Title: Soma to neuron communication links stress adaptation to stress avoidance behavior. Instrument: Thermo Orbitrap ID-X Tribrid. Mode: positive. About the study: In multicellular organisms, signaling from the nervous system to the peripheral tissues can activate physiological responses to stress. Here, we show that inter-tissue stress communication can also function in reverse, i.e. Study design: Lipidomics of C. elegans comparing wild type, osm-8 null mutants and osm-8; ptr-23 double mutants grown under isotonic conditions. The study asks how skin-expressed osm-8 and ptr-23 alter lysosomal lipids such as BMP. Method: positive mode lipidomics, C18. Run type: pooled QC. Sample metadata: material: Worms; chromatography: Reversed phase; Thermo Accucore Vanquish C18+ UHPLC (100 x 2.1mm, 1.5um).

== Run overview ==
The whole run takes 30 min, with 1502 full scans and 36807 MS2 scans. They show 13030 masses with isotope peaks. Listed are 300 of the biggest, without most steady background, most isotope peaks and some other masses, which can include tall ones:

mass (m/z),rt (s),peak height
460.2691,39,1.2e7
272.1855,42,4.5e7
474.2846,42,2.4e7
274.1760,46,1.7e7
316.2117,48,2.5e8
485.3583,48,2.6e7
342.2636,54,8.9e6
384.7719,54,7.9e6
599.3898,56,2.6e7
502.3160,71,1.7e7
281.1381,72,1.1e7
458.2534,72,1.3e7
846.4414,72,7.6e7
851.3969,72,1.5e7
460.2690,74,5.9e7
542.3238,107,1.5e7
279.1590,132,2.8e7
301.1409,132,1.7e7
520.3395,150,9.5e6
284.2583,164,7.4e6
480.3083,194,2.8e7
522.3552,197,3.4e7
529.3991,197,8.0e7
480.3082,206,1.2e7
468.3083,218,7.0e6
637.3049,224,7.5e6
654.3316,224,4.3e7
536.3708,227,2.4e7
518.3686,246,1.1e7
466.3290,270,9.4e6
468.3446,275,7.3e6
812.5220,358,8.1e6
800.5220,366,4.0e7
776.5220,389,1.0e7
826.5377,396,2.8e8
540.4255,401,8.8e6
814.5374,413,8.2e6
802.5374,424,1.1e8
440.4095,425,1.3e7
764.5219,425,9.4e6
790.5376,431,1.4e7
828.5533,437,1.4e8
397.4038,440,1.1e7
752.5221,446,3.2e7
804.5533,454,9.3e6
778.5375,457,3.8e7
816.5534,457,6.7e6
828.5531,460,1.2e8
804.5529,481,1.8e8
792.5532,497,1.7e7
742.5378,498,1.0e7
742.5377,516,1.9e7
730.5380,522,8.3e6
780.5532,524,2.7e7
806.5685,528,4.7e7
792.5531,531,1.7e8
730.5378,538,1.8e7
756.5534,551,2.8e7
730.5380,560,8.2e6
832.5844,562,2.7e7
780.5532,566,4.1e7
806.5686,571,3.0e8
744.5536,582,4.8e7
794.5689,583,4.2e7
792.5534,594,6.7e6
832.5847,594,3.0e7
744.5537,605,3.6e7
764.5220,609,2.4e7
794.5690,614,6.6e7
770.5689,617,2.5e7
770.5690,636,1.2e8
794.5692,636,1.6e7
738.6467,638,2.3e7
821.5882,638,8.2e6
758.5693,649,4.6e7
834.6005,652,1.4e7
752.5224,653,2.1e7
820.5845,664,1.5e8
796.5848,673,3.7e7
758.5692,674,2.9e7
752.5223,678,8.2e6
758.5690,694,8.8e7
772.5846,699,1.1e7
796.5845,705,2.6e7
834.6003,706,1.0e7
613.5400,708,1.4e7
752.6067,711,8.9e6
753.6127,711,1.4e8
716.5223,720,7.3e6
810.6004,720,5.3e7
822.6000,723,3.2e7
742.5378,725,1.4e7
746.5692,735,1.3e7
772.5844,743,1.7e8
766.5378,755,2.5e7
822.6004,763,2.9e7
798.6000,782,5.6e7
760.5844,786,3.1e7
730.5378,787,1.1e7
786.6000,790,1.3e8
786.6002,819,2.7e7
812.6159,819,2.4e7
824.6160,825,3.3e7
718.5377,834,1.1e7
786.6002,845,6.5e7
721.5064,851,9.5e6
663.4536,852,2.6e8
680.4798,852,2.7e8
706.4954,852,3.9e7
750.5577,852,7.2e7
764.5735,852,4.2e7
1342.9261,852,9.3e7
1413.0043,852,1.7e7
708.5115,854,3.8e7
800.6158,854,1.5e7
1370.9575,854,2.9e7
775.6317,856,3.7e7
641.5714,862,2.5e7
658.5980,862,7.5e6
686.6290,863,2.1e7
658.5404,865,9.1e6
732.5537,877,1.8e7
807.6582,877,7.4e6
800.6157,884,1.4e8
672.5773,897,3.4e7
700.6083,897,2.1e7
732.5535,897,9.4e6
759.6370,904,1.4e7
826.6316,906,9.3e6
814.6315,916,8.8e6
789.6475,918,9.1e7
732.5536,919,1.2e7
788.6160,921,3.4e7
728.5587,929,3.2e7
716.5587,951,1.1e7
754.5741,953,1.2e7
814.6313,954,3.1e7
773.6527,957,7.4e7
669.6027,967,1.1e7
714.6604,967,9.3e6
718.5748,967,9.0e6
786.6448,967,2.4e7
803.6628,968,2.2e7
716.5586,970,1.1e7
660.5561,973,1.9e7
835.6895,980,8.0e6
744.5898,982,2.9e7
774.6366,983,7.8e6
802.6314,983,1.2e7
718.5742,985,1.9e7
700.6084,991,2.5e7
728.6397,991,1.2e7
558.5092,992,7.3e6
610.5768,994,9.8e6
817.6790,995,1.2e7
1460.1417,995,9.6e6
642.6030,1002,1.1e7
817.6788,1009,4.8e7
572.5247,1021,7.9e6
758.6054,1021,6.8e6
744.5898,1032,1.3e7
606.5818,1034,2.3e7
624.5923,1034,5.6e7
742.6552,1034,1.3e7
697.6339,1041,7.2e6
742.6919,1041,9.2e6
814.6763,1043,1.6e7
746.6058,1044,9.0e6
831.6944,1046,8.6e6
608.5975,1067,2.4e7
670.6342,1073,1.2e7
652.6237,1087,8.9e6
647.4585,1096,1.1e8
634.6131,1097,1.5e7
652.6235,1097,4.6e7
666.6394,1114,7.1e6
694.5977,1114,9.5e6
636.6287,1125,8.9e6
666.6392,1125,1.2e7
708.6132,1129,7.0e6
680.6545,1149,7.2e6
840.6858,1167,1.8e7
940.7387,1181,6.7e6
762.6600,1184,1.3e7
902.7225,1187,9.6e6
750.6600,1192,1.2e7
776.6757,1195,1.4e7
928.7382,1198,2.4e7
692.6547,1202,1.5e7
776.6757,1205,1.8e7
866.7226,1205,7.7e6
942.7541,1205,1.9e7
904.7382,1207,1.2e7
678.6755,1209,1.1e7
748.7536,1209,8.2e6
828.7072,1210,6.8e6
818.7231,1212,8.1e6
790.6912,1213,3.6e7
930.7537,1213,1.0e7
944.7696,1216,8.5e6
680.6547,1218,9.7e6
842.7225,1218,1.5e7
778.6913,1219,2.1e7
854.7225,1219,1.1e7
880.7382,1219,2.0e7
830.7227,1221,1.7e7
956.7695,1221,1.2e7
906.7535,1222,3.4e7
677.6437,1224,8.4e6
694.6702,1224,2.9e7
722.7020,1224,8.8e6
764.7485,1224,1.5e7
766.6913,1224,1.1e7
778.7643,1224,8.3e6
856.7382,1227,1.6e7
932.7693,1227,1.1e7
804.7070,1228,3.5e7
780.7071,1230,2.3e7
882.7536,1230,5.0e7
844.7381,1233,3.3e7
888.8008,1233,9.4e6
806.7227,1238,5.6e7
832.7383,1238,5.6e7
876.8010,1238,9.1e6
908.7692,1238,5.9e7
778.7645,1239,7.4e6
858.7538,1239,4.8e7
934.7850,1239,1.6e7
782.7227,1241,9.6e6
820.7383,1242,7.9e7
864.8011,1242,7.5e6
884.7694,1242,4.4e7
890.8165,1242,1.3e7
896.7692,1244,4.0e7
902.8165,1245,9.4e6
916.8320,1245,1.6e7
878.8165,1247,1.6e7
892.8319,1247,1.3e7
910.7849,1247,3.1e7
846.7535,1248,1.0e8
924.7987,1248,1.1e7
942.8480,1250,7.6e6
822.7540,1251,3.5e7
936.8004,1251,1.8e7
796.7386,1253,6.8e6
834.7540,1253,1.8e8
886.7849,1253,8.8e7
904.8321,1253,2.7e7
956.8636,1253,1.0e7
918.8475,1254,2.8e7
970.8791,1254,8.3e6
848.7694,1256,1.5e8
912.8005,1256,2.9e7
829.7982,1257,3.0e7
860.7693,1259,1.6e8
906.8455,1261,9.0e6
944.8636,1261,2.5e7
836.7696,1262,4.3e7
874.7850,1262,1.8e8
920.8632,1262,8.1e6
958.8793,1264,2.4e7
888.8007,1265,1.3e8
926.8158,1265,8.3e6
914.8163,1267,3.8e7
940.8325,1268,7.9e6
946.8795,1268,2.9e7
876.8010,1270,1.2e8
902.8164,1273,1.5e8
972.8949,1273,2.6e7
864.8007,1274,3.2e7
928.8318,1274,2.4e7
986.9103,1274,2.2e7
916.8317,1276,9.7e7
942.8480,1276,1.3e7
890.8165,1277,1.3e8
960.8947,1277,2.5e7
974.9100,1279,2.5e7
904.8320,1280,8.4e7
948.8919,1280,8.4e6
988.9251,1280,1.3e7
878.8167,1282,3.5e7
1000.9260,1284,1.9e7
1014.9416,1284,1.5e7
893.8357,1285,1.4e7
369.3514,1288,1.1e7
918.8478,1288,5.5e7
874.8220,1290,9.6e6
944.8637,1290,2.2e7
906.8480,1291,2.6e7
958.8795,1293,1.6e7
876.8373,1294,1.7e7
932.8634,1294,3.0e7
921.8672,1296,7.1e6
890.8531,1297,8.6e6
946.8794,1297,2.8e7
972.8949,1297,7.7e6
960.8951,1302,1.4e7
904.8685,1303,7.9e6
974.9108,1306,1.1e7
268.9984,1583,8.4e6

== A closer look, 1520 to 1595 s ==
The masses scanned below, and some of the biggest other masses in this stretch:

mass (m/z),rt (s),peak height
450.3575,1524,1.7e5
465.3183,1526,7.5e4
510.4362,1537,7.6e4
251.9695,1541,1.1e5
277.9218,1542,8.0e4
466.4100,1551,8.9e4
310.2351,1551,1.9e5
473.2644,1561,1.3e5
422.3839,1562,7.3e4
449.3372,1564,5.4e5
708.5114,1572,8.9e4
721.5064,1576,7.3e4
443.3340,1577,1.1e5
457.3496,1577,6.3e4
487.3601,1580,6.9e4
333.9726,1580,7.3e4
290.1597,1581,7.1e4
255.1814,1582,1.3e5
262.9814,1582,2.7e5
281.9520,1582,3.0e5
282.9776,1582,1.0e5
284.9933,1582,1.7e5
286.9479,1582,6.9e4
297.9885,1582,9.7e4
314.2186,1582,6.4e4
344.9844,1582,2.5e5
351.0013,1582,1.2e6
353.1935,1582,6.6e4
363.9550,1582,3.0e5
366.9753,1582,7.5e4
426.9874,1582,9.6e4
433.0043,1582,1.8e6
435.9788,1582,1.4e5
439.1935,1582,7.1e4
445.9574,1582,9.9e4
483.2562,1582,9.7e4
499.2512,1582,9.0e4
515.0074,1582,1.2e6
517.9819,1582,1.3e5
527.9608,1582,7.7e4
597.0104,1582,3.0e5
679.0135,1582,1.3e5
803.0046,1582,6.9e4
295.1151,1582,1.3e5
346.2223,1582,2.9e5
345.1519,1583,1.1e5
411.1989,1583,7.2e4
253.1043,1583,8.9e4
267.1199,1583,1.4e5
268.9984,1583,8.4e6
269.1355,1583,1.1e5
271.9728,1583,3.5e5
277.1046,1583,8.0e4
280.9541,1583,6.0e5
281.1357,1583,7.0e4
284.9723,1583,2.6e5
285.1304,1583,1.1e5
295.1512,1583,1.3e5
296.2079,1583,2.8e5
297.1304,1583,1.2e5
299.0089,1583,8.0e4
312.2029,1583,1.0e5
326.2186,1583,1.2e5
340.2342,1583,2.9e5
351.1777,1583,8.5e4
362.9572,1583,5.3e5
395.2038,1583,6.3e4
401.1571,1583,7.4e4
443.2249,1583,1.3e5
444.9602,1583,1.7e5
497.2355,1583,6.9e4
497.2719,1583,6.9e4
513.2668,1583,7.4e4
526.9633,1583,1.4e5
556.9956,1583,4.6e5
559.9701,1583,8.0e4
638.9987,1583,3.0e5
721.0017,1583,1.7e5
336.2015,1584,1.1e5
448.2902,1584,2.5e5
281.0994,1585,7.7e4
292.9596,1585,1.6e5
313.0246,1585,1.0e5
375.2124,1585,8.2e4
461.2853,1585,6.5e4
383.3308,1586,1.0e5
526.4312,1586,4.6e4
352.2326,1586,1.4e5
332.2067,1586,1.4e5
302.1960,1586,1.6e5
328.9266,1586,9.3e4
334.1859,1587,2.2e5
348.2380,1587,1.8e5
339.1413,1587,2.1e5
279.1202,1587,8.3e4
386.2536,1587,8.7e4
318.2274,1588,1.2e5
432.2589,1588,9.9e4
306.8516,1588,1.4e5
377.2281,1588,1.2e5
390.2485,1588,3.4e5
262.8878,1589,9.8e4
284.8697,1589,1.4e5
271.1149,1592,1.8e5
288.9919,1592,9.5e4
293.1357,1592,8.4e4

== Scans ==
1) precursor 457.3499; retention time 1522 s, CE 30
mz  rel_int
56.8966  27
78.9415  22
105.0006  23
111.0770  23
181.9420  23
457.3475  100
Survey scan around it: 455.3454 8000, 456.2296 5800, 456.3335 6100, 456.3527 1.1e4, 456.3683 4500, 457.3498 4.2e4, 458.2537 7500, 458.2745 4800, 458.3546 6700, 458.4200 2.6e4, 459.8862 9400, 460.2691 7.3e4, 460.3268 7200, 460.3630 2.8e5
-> Tentative composition C24H50NaO6+. This ion alone may not settle the call.

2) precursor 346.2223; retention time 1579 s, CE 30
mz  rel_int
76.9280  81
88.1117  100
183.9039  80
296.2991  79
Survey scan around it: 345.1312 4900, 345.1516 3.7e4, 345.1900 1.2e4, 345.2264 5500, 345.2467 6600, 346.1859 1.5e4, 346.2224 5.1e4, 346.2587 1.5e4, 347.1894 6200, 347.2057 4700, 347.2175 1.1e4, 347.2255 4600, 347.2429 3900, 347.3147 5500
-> Tentative composition C17H32NO6+. This ion alone may not settle the call. Much of the strong signal is not assigned to this ion.

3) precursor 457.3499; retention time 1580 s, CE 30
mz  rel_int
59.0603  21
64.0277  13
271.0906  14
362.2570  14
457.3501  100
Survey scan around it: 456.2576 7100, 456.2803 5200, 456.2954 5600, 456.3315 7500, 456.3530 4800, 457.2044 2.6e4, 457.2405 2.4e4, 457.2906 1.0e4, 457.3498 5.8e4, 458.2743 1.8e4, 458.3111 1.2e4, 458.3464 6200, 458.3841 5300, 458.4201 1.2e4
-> Tentative composition C24H50NaO6+. This ion alone may not settle the call. The spectrum may be mixed.

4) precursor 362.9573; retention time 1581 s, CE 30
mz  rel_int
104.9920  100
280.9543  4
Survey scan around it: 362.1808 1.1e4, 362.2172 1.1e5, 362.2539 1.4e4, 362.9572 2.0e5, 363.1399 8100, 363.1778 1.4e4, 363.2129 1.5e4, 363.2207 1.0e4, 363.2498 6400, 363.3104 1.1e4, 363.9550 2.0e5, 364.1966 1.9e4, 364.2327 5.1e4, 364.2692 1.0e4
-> Likely salt cluster ion: C2H11O9Na8+. The spectrum may be mixed.

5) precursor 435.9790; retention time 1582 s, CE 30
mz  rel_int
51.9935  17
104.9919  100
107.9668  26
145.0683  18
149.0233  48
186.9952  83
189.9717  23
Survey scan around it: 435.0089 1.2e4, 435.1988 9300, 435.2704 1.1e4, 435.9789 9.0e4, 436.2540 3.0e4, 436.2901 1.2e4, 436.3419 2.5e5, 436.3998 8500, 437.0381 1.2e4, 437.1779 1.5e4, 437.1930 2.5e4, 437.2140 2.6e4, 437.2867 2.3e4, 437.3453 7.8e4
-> Likely salt cluster ion: C8H12NO11Na6+. The spectrum may be mixed.

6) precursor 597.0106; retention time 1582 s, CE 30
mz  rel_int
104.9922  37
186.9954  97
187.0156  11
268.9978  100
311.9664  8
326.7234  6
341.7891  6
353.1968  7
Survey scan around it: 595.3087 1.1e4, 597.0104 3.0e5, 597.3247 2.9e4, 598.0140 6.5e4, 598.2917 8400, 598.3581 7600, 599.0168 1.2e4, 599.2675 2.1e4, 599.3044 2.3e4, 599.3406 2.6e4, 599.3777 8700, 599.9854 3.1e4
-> Likely salt cluster ion: C14H21O14Na8+.

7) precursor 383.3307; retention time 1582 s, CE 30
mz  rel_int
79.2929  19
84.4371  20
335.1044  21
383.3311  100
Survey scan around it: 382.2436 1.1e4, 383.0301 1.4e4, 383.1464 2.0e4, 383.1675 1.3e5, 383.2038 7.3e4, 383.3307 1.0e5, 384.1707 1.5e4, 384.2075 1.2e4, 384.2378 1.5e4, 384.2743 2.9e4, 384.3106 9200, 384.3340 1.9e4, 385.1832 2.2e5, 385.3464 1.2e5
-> Tentative composition C27H43O+. This scan alone may not settle the call. The spectrum may be mixed.

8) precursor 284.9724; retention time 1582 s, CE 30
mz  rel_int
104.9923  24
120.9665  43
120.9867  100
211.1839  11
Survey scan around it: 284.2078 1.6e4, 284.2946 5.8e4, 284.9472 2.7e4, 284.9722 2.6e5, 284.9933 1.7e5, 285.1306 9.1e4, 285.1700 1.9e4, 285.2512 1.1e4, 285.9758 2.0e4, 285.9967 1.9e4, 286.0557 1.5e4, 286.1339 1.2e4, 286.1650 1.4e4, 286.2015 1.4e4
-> Reads as inorganic or metal-containing ion. The spectrum may be mixed.

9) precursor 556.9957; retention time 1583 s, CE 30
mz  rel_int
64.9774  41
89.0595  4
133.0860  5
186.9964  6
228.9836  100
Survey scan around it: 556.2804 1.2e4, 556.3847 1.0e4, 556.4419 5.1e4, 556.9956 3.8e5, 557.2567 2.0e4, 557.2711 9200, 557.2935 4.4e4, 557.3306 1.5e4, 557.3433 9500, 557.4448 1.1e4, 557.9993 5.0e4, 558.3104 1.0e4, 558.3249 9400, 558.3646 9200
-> Reads as inorganic or metal-containing ion.

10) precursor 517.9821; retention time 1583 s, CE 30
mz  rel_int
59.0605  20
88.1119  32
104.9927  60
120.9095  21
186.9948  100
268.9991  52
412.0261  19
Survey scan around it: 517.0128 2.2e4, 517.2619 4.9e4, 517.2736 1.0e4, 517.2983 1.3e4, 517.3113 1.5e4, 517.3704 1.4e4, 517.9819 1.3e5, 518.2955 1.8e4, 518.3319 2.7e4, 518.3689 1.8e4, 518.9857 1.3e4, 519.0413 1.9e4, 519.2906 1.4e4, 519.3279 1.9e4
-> Likely salt cluster ion: C10H15NO13Na7+. The spectrum may be mixed.

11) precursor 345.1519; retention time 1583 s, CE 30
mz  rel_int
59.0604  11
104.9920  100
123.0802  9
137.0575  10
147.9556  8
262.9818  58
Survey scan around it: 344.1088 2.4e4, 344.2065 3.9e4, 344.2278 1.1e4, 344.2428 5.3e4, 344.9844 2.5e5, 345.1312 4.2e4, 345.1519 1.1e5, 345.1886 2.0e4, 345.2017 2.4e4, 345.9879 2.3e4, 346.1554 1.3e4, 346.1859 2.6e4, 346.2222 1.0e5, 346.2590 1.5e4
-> By mass alone: 123.0802 C8H11O+, 59.0604 C2H7N2+. No formula scored well. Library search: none. The spectrum may be mixed.

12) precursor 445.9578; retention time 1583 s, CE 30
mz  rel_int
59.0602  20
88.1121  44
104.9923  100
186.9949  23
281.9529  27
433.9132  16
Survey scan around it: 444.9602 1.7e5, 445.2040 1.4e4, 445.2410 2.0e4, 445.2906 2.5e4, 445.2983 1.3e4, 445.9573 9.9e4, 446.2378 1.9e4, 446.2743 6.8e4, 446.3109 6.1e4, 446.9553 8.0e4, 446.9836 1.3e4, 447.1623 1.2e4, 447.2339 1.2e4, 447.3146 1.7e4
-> By mass alone: 88.1121 C5H14N+, 59.0602 C2H7N2+. No formula scored well. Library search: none. The spectrum may be mixed.

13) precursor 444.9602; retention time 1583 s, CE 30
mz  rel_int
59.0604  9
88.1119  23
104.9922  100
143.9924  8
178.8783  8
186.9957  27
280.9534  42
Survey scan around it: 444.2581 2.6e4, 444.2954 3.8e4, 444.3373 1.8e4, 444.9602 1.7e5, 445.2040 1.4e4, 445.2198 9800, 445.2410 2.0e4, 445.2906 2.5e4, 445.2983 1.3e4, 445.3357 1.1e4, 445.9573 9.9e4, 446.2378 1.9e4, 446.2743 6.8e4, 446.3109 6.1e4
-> By mass alone: 88.1119 C5H14N+, 59.0604 C2H7N2+. No formula scored well. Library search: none. The spectrum may be mixed.

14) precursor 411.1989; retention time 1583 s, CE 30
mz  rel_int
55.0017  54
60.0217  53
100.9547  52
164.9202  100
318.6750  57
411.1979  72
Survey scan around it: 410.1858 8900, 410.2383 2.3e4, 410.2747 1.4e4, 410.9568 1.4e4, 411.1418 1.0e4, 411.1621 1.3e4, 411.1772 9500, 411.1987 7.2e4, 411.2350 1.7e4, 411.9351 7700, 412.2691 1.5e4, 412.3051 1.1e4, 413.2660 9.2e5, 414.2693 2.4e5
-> Tentative composition C19H32NaO8+. This ion alone may not settle the call. Much of the strong signal is not assigned to this ion.

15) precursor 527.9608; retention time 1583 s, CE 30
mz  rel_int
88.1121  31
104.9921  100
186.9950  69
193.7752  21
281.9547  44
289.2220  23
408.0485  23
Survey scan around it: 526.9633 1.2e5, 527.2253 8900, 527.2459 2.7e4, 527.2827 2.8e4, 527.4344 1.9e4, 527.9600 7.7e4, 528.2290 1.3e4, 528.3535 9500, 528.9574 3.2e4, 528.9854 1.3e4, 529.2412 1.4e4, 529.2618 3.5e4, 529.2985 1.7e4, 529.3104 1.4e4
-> Likely salt cluster ion: C10H17NO12PNa5K+. The spectrum may be mixed.

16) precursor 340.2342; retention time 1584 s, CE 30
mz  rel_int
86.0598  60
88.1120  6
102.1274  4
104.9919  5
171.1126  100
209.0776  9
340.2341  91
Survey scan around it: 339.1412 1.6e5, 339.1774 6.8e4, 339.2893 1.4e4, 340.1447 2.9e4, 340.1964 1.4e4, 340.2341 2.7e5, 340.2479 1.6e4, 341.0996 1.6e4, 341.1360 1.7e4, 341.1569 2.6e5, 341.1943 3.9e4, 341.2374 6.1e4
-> Formula candidates: C16H30N5O3+ 0.58. Top candidate: [M+H]+ of C16H29N5O3. Assuming C16H30N5O3+: assigned product ions: 171.1126 C8H15N2O2+, 102.1274 C6H16N+, 88.1120 C5H14N+, 86.0598 C4H8NO+. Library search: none.

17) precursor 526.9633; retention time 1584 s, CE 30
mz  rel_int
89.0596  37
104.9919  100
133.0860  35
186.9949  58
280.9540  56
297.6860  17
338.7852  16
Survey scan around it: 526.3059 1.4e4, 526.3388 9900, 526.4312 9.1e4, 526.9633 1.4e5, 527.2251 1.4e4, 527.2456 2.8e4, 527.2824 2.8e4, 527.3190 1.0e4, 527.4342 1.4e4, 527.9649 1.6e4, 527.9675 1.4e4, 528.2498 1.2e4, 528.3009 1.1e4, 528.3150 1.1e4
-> By mass alone: 133.0860 C6H13O3+, 89.0596 C4H9O2+. No formula scored well. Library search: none. The spectrum may be mixed.

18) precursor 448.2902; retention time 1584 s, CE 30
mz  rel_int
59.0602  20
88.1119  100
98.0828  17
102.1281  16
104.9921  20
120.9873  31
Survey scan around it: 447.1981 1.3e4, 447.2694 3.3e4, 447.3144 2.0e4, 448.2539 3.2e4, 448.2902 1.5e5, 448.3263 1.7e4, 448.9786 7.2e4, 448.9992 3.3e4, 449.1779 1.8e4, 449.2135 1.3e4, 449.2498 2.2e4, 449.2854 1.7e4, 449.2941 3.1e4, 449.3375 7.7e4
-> The ion is C22H42NO8+. This scan alone may not settle the call. The spectrum may be mixed.

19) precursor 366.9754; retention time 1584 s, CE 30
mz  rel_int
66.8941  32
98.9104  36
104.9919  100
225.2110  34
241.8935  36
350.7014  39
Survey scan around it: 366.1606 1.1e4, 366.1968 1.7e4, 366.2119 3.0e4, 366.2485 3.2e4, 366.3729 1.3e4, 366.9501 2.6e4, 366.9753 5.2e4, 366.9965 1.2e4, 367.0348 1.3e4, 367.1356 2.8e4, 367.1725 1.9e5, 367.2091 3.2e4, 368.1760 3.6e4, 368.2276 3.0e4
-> Reads as inorganic or metal-containing ion. The spectrum may be mixed.

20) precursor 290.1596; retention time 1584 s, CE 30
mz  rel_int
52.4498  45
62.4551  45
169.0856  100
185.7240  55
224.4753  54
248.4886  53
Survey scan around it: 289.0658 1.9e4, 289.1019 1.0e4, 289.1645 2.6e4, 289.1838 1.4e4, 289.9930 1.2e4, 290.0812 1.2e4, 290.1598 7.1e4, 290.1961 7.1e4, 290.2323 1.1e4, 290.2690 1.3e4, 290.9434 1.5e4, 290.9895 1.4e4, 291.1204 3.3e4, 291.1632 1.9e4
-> The ion is C13H24NO6+. This scan alone may not settle the call. Much of the strong signal is not assigned to this ion. The spectrum may be mixed.

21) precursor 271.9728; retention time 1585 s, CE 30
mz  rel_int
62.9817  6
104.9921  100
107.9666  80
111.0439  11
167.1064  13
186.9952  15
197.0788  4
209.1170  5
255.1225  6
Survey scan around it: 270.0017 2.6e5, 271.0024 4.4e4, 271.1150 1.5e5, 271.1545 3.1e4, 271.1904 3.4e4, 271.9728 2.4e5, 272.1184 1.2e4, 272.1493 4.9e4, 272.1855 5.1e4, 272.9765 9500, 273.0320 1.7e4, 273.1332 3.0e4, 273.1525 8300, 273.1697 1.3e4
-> Likely salt cluster ion: C4H6NO7Na4+.

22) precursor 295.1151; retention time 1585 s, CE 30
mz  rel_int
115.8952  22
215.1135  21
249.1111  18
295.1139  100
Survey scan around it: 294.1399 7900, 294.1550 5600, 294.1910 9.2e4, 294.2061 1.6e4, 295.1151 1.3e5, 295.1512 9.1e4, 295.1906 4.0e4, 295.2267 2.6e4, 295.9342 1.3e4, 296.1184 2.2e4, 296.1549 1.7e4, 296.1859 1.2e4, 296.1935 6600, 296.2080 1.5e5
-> Tentative composition C13H20NaO6+. This ion alone may not settle the call. The spectrum may be mixed.

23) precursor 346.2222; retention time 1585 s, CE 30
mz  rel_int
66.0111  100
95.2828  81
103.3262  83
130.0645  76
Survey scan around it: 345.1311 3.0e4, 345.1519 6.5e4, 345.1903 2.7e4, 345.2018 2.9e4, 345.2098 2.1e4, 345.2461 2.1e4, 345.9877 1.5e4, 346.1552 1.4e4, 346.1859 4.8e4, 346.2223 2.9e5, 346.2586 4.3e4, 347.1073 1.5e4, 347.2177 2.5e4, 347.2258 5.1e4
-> Tentative composition C17H32NO6+. This ion alone may not settle the call.

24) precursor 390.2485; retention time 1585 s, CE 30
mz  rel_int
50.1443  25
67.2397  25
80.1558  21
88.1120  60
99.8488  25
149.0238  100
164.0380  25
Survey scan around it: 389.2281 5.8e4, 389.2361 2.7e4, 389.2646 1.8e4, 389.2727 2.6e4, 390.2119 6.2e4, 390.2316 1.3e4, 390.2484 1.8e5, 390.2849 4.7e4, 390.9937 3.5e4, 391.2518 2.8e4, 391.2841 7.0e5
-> Tentative composition C19H36NO7+. This scan alone may not settle the call.
Peak assignments:
88.1120: C5H14N+
149.0238: C8H5O3+

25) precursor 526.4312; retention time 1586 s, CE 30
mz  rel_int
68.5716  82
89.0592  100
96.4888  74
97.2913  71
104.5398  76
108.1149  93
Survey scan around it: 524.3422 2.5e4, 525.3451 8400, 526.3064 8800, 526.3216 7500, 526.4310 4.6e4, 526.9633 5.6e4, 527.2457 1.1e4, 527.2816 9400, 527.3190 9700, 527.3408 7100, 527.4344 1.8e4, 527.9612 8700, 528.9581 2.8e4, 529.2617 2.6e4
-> The ion is C27H60NO8+. This scan alone may not settle the call. Much of the strong signal is not assigned to this ion. The spectrum may be mixed.

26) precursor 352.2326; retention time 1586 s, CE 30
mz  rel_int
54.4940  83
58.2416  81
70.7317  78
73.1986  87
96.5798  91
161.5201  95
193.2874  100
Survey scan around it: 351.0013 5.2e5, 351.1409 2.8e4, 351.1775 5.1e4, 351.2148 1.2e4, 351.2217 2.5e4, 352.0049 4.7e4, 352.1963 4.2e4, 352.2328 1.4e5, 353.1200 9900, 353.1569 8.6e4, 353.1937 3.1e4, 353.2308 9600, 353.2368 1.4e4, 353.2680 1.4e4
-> Tentative composition C16H34NO7+. This ion alone may not settle the call. Much of the strong signal is not assigned to this ion.

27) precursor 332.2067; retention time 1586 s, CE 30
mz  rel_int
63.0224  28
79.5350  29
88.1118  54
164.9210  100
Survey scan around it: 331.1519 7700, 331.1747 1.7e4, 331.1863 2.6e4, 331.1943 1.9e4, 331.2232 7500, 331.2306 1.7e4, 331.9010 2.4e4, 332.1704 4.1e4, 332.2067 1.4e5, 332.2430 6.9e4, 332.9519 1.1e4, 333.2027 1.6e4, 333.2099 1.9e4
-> Tentative composition C16H30NO6+. This ion alone may not settle the call. Much of the strong signal is not assigned to this ion. The spectrum may be mixed.

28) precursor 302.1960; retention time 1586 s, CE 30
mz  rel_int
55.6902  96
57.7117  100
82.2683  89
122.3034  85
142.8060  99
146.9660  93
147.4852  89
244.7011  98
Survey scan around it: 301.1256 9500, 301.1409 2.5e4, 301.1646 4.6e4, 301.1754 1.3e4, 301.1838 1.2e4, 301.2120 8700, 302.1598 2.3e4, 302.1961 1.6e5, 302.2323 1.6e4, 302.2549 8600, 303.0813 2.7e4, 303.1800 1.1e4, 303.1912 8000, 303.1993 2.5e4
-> Tentative composition C15H28NO5+. This scan alone may not settle the call. Much of the strong signal is not assigned to this ion.

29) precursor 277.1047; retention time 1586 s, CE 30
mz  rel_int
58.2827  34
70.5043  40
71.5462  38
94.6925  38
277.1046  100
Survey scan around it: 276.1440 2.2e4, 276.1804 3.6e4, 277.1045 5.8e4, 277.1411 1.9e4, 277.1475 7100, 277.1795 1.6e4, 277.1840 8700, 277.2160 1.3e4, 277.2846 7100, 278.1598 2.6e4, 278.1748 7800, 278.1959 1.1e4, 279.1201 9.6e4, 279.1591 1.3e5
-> Tentative composition C13H18NaO5+. This ion alone may not settle the call. Much of the strong signal is not assigned to this ion. The spectrum may be mixed.

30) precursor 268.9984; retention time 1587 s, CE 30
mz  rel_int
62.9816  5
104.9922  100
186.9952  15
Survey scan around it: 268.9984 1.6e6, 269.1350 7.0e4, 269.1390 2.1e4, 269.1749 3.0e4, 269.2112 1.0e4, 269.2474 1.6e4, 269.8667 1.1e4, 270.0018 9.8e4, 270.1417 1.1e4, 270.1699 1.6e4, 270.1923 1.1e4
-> Likely salt cluster ion: C6H9O6Na4+.

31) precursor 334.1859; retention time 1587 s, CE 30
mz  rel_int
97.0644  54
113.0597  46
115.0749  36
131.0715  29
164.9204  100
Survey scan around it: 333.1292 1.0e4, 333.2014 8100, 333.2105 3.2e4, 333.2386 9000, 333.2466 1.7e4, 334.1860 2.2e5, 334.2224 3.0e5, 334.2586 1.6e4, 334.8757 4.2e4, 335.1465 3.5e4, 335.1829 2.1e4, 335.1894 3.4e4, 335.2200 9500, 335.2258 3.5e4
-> Ion C15H28NO7+, likely [M+NH4]+ of C15H24O7; structure open. This scan alone may not settle the call. The spectrum may be mixed.
Peak assignments:
97.0644: C6H9O+
113.0597: C6H9O2+
115.0749: C6H11O2+

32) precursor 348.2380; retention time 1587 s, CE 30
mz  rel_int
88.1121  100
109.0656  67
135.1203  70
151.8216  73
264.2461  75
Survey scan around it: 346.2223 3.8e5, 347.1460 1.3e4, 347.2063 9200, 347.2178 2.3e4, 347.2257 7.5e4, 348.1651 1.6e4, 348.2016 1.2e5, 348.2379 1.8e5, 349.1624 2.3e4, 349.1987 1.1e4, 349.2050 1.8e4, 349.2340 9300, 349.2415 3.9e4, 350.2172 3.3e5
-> Tentative composition C17H34NO6+. This ion alone may not settle the call. Much of the strong signal is not assigned to this ion.

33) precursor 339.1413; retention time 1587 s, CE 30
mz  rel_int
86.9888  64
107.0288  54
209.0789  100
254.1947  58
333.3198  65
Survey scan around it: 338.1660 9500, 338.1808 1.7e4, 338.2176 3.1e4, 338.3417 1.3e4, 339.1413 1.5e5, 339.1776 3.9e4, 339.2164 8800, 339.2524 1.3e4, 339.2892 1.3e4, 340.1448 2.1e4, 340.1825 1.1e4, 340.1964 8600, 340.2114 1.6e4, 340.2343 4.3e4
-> The ion is C15H24NaO7+. This ion alone may not settle the call. Much of the strong signal is not assigned to this ion.

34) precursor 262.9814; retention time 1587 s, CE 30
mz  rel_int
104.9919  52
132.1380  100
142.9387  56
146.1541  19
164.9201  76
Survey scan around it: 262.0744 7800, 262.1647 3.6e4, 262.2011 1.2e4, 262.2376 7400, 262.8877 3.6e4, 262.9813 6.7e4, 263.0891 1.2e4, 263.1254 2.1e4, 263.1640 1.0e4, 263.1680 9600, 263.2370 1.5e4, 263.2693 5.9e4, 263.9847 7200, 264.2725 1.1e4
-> No formula scored well. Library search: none. The spectrum may be mixed.

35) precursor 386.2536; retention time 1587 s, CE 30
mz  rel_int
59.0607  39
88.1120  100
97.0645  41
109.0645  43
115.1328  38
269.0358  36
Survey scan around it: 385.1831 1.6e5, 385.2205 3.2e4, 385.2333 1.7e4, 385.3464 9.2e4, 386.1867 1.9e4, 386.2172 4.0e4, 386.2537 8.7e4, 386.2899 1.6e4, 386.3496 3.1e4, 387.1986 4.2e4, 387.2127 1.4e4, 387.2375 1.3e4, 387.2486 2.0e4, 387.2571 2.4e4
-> Tentative composition C20H36NO6+. This scan alone may not settle the call. The spectrum may be mixed.
Peak assignments:
88.1120: C5H14N+
97.0645: C6H9O+
109.0645: C7H9O+

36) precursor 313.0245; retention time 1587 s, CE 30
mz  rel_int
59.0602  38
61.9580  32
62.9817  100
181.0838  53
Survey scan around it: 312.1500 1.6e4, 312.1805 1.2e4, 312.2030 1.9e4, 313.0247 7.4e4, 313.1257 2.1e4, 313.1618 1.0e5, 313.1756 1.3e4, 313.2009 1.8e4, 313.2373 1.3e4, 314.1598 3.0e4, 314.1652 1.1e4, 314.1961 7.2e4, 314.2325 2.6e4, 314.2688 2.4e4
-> Reads as inorganic or metal-containing ion. This scan alone may not settle the call. The spectrum may be mixed.

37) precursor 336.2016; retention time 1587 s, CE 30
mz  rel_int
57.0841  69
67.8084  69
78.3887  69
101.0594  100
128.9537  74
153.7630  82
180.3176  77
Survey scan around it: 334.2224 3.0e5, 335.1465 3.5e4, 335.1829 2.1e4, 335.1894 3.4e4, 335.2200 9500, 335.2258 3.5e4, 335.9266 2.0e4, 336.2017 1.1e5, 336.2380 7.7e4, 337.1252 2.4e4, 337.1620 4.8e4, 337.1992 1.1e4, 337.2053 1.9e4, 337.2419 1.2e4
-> Tentative composition C15H30NO7+. This ion alone may not settle the call. Much of the strong signal is not assigned to this ion. The spectrum may be mixed.

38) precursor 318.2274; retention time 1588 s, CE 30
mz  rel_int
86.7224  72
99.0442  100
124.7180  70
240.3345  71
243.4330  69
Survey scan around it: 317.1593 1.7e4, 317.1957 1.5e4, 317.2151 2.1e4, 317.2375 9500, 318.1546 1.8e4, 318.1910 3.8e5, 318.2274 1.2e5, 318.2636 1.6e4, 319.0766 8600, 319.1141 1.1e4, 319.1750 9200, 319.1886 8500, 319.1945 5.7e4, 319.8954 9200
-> The ion is C16H32NO5+. This scan alone may not settle the call. Much of the strong signal is not assigned to this ion. The spectrum may be mixed.

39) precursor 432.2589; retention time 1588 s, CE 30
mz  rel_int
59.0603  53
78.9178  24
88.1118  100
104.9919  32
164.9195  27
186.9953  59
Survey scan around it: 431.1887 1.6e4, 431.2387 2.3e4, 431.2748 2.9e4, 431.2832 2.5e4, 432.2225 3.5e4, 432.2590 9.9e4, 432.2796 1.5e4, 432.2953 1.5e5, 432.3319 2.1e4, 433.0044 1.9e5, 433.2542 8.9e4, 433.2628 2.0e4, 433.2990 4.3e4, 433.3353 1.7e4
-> By mass alone: 88.1118 C5H14N+, 59.0603 C2H7N2+. No formula scored well. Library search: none. The spectrum may be mixed.

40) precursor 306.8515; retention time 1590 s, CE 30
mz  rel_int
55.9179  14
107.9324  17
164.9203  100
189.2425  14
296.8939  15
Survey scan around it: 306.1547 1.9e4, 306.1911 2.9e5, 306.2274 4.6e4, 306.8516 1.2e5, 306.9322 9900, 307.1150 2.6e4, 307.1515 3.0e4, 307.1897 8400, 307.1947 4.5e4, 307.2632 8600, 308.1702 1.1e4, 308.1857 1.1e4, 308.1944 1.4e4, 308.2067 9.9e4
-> Reads as inorganic or metal-containing ion. The spectrum may be mixed.

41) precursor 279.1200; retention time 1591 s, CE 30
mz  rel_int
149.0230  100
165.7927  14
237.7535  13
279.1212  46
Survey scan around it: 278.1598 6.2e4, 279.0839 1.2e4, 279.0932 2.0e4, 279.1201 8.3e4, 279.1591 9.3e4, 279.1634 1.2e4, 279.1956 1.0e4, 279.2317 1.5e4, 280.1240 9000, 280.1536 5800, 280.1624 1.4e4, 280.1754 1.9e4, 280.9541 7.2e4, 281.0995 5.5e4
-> Ion C13H20NaO5+, likely [M+Na]+ of C13H20O5; structure open. This ion alone may not settle the call. The spectrum may be mixed.
Peak assignments:
149.0230: C8H5O3+
279.1212: precursor

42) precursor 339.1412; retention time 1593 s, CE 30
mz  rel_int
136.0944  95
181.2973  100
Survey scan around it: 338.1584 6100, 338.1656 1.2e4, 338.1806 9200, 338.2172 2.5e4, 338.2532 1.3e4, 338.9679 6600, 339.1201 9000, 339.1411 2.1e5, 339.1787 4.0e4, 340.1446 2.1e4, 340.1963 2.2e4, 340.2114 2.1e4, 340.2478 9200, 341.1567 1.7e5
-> The ion is C15H24NaO7+. This ion alone may not settle the call. Much of the strong signal is not assigned to this ion.

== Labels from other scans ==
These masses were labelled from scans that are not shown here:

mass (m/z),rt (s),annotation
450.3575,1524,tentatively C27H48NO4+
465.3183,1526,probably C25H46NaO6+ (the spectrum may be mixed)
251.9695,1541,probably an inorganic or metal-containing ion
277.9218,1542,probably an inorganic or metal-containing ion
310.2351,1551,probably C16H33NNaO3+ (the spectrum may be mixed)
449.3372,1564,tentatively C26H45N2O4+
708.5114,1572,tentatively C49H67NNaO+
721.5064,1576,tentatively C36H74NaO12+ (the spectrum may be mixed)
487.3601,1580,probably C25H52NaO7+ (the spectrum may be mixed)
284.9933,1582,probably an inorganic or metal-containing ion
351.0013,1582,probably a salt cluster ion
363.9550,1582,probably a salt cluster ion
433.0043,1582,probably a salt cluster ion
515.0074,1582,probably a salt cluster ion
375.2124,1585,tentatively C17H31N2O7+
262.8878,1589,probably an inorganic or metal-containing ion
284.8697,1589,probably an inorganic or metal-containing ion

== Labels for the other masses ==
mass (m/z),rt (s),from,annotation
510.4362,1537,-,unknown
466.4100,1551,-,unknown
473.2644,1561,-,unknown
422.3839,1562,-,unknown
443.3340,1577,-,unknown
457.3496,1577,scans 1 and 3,tentatively C24H50NaO6+
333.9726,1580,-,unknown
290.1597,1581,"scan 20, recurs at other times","probably C13H24NO6+ (the spectrum may be mixed) (perhaps background, or a peak's tail)"
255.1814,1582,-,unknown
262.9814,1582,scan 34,unknown
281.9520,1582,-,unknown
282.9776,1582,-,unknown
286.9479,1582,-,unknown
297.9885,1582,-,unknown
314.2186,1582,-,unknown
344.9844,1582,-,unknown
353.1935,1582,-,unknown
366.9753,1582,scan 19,probably an inorganic or metal-containing ion
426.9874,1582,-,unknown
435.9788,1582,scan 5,probably a salt cluster ion
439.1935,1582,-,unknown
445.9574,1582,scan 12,unknown
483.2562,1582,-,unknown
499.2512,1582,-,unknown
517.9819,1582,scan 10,probably a salt cluster ion
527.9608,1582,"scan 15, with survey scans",probably an isotope peak of 526.9633
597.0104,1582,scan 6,probably a salt cluster ion
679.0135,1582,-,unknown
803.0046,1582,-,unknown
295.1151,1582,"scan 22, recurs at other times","tentatively C13H20NaO6+ (the spectrum may be mixed) (perhaps background, or a peak's tail)"
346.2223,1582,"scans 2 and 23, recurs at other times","tentatively C17H32NO6+ (the spectrum may be mixed) (perhaps background, or a peak's tail)"
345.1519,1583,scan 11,unknown
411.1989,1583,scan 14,tentatively C19H32NaO8+ (the spectrum may be mixed)
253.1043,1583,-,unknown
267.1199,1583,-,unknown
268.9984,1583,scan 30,probably a salt cluster ion
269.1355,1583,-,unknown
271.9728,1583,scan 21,probably a salt cluster ion
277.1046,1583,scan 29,tentatively C13H18NaO5+ (the spectrum may be mixed)
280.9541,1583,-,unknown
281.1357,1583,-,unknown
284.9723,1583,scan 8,probably an inorganic or metal-containing ion
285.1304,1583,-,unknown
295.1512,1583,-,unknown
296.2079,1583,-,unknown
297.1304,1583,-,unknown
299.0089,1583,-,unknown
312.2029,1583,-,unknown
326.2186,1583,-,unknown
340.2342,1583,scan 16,unknown
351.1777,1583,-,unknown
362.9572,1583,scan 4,probably a salt cluster ion
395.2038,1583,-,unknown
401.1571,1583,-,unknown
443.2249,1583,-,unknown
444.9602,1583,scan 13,unknown
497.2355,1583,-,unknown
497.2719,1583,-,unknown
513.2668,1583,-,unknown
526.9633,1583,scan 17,unknown
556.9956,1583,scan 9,probably an inorganic or metal-containing ion
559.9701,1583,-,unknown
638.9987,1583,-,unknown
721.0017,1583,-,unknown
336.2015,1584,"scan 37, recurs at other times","tentatively C15H30NO7+ (the spectrum may be mixed) (perhaps background, or a peak's tail)"
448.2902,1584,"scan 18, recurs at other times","probably C22H42NO8+ (the spectrum may be mixed) (perhaps background, or a peak's tail)"
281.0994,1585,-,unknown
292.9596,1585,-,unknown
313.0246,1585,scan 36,probably an inorganic or metal-containing ion
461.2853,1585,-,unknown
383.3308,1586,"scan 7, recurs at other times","tentatively C27H43O+ (the spectrum may be mixed) (perhaps background, or a peak's tail)"
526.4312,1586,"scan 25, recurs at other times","probably C27H60NO8+ (the spectrum may be mixed) (perhaps background, or a peak's tail)"
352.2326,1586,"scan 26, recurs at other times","tentatively C16H34NO7+ (the spectrum may be mixed) (perhaps background, or a peak's tail)"
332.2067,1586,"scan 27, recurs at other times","tentatively C16H30NO6+ (the spectrum may be mixed) (perhaps background, or a peak's tail)"
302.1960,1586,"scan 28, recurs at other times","tentatively C15H28NO5+ (the spectrum may be mixed) (perhaps background, or a peak's tail)"
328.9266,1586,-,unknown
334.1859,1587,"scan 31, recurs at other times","probably C15H24O7 [M+NH4]+ (the spectrum may be mixed) (perhaps background, or a peak's tail)"
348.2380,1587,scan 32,tentatively C17H34NO6+ (the spectrum may be mixed)
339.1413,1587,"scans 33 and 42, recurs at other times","probably C15H24NaO7+ (the spectrum may be mixed) (perhaps background, or a peak's tail)"
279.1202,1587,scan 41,probably C13H20O5 [M+Na]+ (the spectrum may be mixed)
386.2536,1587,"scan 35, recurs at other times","tentatively C20H36NO6+ (the spectrum may be mixed) (perhaps background, or a peak's tail)"
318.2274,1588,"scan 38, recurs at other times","probably C16H32NO5+ (the spectrum may be mixed) (perhaps background, or a peak's tail)"
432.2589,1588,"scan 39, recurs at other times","unknown (perhaps background, or a peak's tail)"
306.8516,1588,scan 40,probably an inorganic or metal-containing ion
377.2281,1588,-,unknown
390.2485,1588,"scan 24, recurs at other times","tentatively C19H36NO7+ (perhaps background, or a peak's tail)"
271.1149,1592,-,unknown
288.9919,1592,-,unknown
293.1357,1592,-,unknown